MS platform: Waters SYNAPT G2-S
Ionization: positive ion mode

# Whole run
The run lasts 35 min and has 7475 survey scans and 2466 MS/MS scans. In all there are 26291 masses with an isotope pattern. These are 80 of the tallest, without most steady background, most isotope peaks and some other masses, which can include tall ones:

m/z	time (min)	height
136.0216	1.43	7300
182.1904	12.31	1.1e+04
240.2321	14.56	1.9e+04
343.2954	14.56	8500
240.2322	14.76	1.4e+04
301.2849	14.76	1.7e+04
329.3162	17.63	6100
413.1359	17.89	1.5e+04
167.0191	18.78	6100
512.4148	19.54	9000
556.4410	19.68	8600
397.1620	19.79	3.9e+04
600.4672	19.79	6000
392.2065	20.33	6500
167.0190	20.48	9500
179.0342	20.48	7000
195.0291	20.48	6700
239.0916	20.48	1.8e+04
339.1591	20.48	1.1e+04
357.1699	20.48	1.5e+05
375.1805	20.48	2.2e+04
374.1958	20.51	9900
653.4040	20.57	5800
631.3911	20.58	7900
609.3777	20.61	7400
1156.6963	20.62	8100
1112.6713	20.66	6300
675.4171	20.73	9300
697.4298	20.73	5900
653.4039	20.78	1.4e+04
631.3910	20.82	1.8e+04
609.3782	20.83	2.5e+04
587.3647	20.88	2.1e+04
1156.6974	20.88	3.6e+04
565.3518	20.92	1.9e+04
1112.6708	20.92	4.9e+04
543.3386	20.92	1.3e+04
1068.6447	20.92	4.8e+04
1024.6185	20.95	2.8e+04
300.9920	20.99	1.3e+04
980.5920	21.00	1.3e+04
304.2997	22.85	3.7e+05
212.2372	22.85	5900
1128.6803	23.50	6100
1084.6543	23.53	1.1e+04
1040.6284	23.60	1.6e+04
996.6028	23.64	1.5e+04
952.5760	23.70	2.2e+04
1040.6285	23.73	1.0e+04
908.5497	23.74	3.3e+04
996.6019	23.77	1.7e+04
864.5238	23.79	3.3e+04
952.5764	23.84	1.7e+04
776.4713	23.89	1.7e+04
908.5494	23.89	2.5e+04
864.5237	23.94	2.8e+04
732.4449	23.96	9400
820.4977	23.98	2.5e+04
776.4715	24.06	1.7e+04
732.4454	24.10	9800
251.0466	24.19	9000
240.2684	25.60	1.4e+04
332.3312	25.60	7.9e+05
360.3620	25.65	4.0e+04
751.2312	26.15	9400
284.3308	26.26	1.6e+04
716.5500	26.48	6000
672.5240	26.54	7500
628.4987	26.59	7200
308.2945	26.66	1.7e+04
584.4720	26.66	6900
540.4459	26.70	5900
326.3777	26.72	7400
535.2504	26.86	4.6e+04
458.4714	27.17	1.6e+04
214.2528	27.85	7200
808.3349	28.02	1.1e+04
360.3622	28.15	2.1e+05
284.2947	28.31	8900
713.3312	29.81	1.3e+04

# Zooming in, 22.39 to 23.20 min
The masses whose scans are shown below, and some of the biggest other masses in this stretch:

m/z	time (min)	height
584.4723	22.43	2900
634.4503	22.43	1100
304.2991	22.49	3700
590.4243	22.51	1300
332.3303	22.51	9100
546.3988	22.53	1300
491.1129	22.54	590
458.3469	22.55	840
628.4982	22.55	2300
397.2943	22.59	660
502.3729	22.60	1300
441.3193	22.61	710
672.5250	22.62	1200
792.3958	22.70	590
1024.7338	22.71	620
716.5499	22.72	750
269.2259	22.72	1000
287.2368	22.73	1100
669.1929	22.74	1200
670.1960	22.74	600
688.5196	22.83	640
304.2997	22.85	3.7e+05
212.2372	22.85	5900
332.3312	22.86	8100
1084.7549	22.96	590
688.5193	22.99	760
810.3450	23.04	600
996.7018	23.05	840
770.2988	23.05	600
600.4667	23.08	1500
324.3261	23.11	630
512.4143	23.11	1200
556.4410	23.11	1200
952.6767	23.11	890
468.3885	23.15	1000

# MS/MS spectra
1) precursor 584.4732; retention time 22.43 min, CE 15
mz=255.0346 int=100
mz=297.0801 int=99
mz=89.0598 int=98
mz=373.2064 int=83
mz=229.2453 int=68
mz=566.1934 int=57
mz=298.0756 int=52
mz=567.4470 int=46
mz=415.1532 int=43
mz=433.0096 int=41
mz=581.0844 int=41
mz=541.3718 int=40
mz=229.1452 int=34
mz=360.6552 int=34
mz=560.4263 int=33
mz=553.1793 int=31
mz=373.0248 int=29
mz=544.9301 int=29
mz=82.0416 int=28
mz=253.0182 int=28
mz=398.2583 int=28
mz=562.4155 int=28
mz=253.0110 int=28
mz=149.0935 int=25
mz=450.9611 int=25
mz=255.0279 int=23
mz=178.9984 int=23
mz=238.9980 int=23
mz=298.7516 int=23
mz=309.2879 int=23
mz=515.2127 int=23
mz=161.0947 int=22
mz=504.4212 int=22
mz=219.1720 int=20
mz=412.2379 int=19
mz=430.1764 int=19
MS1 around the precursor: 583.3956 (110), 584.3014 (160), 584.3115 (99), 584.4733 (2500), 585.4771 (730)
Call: Losses from the precursor: NH3 to 567.4470.

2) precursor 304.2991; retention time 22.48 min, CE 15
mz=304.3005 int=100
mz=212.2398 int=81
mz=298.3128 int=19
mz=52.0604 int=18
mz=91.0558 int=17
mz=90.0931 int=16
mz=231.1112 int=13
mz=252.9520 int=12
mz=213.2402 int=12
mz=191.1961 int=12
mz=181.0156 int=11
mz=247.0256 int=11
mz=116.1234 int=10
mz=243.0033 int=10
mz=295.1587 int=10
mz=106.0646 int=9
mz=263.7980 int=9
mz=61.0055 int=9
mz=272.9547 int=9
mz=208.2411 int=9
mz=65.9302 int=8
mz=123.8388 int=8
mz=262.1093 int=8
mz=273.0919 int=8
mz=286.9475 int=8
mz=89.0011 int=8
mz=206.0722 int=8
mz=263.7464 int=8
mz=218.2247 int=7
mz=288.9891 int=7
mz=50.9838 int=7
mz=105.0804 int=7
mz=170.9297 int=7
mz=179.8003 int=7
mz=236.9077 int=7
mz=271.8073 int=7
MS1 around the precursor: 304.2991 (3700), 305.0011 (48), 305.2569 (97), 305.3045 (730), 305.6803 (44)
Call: Ion formula probably C21H38N+. Some main peaks are unassigned, so the spectrum may be mixed.

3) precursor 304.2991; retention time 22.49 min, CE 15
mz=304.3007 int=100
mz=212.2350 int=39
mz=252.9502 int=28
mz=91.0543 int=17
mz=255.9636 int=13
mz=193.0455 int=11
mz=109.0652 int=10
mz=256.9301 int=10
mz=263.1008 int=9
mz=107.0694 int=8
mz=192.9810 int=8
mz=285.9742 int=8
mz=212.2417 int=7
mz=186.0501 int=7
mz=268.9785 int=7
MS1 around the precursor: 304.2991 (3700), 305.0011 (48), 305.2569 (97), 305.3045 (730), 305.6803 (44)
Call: [M]+ of C21H38N; a weak lead is Benzododecinium, CCCCCCCCCCCC[N+](C)(C)Cc1ccccc1 or something close to it.

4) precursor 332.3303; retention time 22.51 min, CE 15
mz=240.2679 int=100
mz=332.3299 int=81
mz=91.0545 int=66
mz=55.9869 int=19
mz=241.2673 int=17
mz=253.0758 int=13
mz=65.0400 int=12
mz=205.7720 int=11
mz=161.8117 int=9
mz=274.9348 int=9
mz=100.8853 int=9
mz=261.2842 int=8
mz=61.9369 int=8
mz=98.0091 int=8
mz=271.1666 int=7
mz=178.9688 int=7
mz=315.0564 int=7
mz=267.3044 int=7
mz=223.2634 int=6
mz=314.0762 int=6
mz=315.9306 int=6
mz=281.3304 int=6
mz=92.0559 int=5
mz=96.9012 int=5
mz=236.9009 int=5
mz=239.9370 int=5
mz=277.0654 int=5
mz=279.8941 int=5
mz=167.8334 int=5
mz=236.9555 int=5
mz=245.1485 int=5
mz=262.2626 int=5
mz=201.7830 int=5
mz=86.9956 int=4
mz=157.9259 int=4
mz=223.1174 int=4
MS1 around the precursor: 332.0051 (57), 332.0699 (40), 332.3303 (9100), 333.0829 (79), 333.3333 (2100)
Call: [M]+ of C23H42N; a weak lead is Benzyl-dimethyl-tetradecylammonium, CCCCCCCCCCCCCC[N+](C)(C)Cc1ccccc1 or something close to it. Likely class: Benzene and substituted derivatives.
Peak formulas, by exact mass: 65.0400 C5H5+ | 91.0545 C7H7+ | 240.2679 C16H34N+ | 267.3044 C19H39+ | 332.3299 precursor

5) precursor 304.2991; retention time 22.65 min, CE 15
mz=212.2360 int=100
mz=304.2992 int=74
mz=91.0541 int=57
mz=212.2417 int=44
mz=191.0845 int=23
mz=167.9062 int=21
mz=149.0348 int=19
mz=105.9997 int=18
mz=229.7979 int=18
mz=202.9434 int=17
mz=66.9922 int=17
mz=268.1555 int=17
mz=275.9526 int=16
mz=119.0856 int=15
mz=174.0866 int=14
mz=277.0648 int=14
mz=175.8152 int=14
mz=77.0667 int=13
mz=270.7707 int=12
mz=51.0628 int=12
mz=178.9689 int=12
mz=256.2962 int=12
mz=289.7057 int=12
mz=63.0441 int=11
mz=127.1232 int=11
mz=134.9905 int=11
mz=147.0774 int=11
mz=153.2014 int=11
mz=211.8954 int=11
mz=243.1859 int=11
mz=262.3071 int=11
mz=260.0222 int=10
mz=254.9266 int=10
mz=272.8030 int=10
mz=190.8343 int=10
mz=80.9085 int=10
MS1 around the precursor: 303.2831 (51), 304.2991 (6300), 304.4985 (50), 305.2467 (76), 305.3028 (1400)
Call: [M]+ of C21H38N; a weak lead is Benzododecinium, CCCCCCCCCCCC[N+](C)(C)Cc1ccccc1 or something close to it. Some main peaks are unassigned, so the spectrum may be mixed.

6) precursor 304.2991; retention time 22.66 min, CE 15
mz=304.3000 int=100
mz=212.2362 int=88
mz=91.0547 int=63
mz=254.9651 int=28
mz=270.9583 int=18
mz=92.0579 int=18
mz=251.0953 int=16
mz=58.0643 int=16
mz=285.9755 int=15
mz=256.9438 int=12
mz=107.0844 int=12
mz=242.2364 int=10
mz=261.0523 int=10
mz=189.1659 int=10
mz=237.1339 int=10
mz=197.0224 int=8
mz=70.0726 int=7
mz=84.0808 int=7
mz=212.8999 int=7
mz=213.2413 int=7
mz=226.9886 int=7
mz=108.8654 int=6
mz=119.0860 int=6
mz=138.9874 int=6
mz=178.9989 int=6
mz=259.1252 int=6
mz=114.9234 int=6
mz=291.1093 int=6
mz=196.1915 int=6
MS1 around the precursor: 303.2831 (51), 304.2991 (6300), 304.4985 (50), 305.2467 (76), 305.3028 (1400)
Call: [M]+ of C21H38N; a weak lead is Benzododecinium, CCCCCCCCCCCC[N+](C)(C)Cc1ccccc1 or something close to it.
Peak formulas, by exact mass: 58.0643 C3H8N+ | 84.0808 C5H10N+ | 91.0547 C7H7+ | 107.0844 C8H11+ | 119.0860 C9H11+ | 212.2362 C14H30N+ | 304.3000 precursor

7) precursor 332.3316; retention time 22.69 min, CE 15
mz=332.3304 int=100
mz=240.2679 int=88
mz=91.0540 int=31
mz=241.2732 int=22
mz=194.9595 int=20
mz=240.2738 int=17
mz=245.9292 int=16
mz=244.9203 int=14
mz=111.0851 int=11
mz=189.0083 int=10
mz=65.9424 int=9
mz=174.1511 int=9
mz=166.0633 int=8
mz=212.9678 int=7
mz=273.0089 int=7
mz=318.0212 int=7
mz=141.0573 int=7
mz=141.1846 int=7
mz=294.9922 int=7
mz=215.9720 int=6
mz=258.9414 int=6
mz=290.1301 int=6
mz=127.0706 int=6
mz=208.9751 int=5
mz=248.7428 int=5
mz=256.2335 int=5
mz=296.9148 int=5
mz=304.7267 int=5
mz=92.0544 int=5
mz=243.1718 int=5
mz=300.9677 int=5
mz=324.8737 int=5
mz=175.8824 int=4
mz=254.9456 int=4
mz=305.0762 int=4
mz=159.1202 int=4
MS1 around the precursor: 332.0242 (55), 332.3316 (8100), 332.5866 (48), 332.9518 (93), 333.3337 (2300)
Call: [M]+ of C23H42N; a weak lead is Benzyl-dimethyl-tetradecylammonium, CCCCCCCCCCCCCC[N+](C)(C)Cc1ccccc1 or something close to it. Likely class: Benzene and substituted derivatives.
Peak formulas, by exact mass: 91.0540 C7H7+ | 240.2679 C16H34N+ | 332.3304 precursor

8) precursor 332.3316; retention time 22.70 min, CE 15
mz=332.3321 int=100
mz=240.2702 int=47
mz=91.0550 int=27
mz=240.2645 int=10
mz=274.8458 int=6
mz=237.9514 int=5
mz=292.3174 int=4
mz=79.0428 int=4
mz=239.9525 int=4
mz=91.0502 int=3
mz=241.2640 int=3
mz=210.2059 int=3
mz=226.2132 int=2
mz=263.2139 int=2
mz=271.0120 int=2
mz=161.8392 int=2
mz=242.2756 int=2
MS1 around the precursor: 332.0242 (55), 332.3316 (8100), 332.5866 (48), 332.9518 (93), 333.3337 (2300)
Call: [M]+ of C23H42N; a weak lead is Benzyl-dimethyl-tetradecylammonium, CCCCCCCCCCCCCC[N+](C)(C)Cc1ccccc1 or something close to it.
Peak formulas, by exact mass: 91.0550 C7H7+ | 240.2702 C16H34N+ | 332.3321 precursor
Chance of each structure for C23H42N [M]+: Benzyl-dimethyl-tetradecylammonium, CCCCCCCCCCCCCC[N+](C)(C)Cc1ccccc1 44% | something else 56%

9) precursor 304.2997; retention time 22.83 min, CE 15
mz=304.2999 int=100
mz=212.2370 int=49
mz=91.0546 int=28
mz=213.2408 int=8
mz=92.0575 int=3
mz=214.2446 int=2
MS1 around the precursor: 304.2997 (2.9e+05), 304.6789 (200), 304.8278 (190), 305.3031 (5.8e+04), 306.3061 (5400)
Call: [M]+ of C21H38N; a weak lead is Benzododecinium, CCCCCCCCCCCC[N+](C)(C)Cc1ccccc1 or something close to it. Likely class: Benzene and substituted derivatives.
Peak formulas, by exact mass: 91.0546 C7H7+ | 212.2370 C14H30N+ | 304.2999 precursor

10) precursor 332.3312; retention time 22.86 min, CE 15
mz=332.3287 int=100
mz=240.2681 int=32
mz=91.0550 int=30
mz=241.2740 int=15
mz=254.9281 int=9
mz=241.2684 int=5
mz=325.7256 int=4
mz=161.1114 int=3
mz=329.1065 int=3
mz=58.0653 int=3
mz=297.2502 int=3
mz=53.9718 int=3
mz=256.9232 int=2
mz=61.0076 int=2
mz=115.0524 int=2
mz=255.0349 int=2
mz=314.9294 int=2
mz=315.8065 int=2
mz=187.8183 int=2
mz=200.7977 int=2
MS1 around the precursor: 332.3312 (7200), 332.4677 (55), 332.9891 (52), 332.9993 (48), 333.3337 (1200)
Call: [M]+ of C23H42N; a weak lead is Benzyl-dimethyl-tetradecylammonium, CCCCCCCCCCCCCC[N+](C)(C)Cc1ccccc1 or something close to it. Likely class: Benzene and substituted derivatives.
Peak formulas, by exact mass: 58.0653 C3H8N+ | 91.0550 C7H7+ | 240.2681 C16H34N+ | 332.3287 precursor

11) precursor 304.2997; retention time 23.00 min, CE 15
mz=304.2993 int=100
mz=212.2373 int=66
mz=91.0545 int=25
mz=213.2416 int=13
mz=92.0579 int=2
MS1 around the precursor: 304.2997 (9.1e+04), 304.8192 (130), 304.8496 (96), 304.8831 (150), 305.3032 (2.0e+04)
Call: [M]+ of C21H38N; a weak lead is Benzododecinium, CCCCCCCCCCCC[N+](C)(C)Cc1ccccc1 or something close to it.
Peak formulas, by exact mass: 91.0545 C7H7+ | 212.2373 C14H30N+ | 304.2993 precursor

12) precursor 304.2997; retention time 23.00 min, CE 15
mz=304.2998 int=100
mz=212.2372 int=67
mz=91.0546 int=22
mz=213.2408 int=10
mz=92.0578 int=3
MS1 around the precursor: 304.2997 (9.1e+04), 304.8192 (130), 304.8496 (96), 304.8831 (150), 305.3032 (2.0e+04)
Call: [M]+ of C21H38N; a weak lead is Benzododecinium, CCCCCCCCCCCC[N+](C)(C)Cc1ccccc1 or something close to it.
Peak formulas, by exact mass: 91.0546 C7H7+ | 212.2372 C14H30N+ | 304.2998 precursor

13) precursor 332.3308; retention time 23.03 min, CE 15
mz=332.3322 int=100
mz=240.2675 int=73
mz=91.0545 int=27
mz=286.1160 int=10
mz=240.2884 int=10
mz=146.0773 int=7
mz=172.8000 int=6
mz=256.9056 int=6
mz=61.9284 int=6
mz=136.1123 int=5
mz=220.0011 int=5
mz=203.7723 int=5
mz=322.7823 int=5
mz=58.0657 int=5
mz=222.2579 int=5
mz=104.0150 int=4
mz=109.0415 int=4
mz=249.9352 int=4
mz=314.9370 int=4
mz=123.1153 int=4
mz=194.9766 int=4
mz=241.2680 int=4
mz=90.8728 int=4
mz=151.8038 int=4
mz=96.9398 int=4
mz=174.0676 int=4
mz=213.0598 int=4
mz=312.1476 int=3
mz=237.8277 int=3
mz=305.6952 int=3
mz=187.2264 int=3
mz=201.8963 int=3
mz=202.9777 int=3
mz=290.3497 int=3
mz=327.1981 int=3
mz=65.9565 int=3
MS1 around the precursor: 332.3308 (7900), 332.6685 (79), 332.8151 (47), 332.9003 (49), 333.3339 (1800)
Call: [M]+ of C23H42N; a weak lead is Benzyl-dimethyl-tetradecylammonium, CCCCCCCCCCCCCC[N+](C)(C)Cc1ccccc1 or something close to it. Likely class: Benzene and substituted derivatives.
Peak formulas, by exact mass: 58.0657 C3H8N+ | 91.0545 C7H7+ | 123.1153 C9H15+ | 136.1123 C9H14N+ | 240.2675 C16H34N+ | 332.3322 precursor

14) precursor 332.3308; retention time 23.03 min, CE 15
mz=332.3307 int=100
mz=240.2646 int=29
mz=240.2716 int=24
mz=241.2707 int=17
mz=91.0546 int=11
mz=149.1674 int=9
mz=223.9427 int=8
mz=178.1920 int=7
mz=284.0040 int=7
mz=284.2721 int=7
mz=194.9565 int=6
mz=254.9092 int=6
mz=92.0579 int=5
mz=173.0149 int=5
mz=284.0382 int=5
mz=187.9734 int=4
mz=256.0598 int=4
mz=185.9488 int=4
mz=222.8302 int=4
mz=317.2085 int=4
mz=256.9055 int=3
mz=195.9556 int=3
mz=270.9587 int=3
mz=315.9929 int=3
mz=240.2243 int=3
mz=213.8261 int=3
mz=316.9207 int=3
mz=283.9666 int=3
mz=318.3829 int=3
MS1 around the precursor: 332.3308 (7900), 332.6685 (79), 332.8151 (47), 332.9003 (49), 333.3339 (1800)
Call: Ion formula probably C23H42N+.

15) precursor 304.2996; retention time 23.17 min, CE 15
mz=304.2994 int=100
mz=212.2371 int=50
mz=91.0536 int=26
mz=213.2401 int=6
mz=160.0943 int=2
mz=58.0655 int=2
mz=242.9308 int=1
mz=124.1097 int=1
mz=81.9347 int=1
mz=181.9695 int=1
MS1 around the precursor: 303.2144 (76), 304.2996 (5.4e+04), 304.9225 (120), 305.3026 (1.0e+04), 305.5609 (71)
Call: [M]+ of C21H38N; a weak lead is Benzododecinium, CCCCCCCCCCCC[N+](C)(C)Cc1ccccc1 or something close to it. The call may need more than this one scan.
Peak formulas, by exact mass: 91.0536 C7H7+ | 212.2371 C14H30N+ | 304.2994 precursor

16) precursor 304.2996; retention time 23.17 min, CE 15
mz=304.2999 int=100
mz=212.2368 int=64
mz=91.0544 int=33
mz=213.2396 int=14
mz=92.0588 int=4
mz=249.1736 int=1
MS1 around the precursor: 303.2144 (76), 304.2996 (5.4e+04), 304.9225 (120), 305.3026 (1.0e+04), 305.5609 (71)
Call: [M]+ of C21H38N; a weak lead is Benzododecinium, CCCCCCCCCCCC[N+](C)(C)Cc1ccccc1 or something close to it. Likely class: Benzene and substituted derivatives.
Peak formulas, by exact mass: 91.0544 C7H7+ | 212.2368 C14H30N+ | 304.2999 precursor

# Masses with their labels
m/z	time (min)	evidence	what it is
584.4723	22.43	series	likely a PEG-type polymer or detergent, one of a series with steps of C2H4O
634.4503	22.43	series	likely a PEG-type polymer or detergent, one of a series with steps of C2H4O
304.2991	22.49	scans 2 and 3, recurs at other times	tentatively Benzododecinium or an isomer, C21H38N [M]+, usually a lab contaminant (perhaps background, or a peak's tail)
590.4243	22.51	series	likely a PEG-type polymer or detergent, one of a series with steps of C2H4O
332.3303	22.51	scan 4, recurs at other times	tentatively Benzyl-dimethyl-tetradecylammonium or an isomer, C23H42N [M]+, usually a lab contaminant (perhaps background, or a peak's tail)
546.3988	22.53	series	likely a PEG-type polymer or detergent, one of a series with steps of C2H4O
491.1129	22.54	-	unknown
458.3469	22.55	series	likely a PEG-type polymer or detergent, one of a series with steps of C2H4O
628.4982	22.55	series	likely a PEG-type polymer or detergent, one of a series with steps of C2H4O
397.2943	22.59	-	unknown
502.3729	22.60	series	likely a PEG-type polymer or detergent, one of a series with steps of C2H4O
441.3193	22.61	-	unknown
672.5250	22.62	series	likely a PEG-type polymer or detergent, one of a series with steps of C2H4O
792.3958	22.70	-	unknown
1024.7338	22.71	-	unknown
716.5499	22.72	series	likely a PEG-type polymer or detergent, one of a series with steps of C2H4O
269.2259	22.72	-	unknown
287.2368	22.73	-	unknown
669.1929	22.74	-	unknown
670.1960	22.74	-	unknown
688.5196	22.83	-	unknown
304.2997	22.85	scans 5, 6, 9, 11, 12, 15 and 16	tentatively Benzododecinium or an isomer, C21H38N [M]+ (the spectrum may be mixed), usually a lab contaminant
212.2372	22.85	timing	probably an in-source fragment of the molecule that gives 304.2997 (tentatively Benzododecinium or an isomer), usually a lab contaminant
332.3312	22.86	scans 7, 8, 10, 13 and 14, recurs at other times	tentatively Benzyl-dimethyl-tetradecylammonium or an isomer, C23H42N [M]+, usually a lab contaminant (perhaps background, or a peak's tail)
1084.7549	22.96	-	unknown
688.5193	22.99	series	likely a PEG-type polymer or detergent, one of a series with steps of C2H4O
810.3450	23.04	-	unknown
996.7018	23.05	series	likely a PEG-type polymer or detergent, one of a series with steps of C2H4O
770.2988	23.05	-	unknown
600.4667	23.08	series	likely a PEG-type polymer or detergent, one of a series with steps of C2H4O
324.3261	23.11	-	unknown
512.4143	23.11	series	likely a PEG-type polymer or detergent, one of a series with steps of C2H4O
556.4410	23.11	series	likely a PEG-type polymer or detergent, one of a series with steps of C2H4O
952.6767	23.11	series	likely a PEG-type polymer or detergent, one of a series with steps of C2H4O
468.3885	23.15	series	likely a PEG-type polymer or detergent, one of a series with steps of C2H4O

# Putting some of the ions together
- At 22.85 min, 2 masses probably come from one molecule, tentatively Benzododecinium or an isomer (C21H38N), usually a lab contaminant: 304.2997 [M]+ and 212.2372 fragment.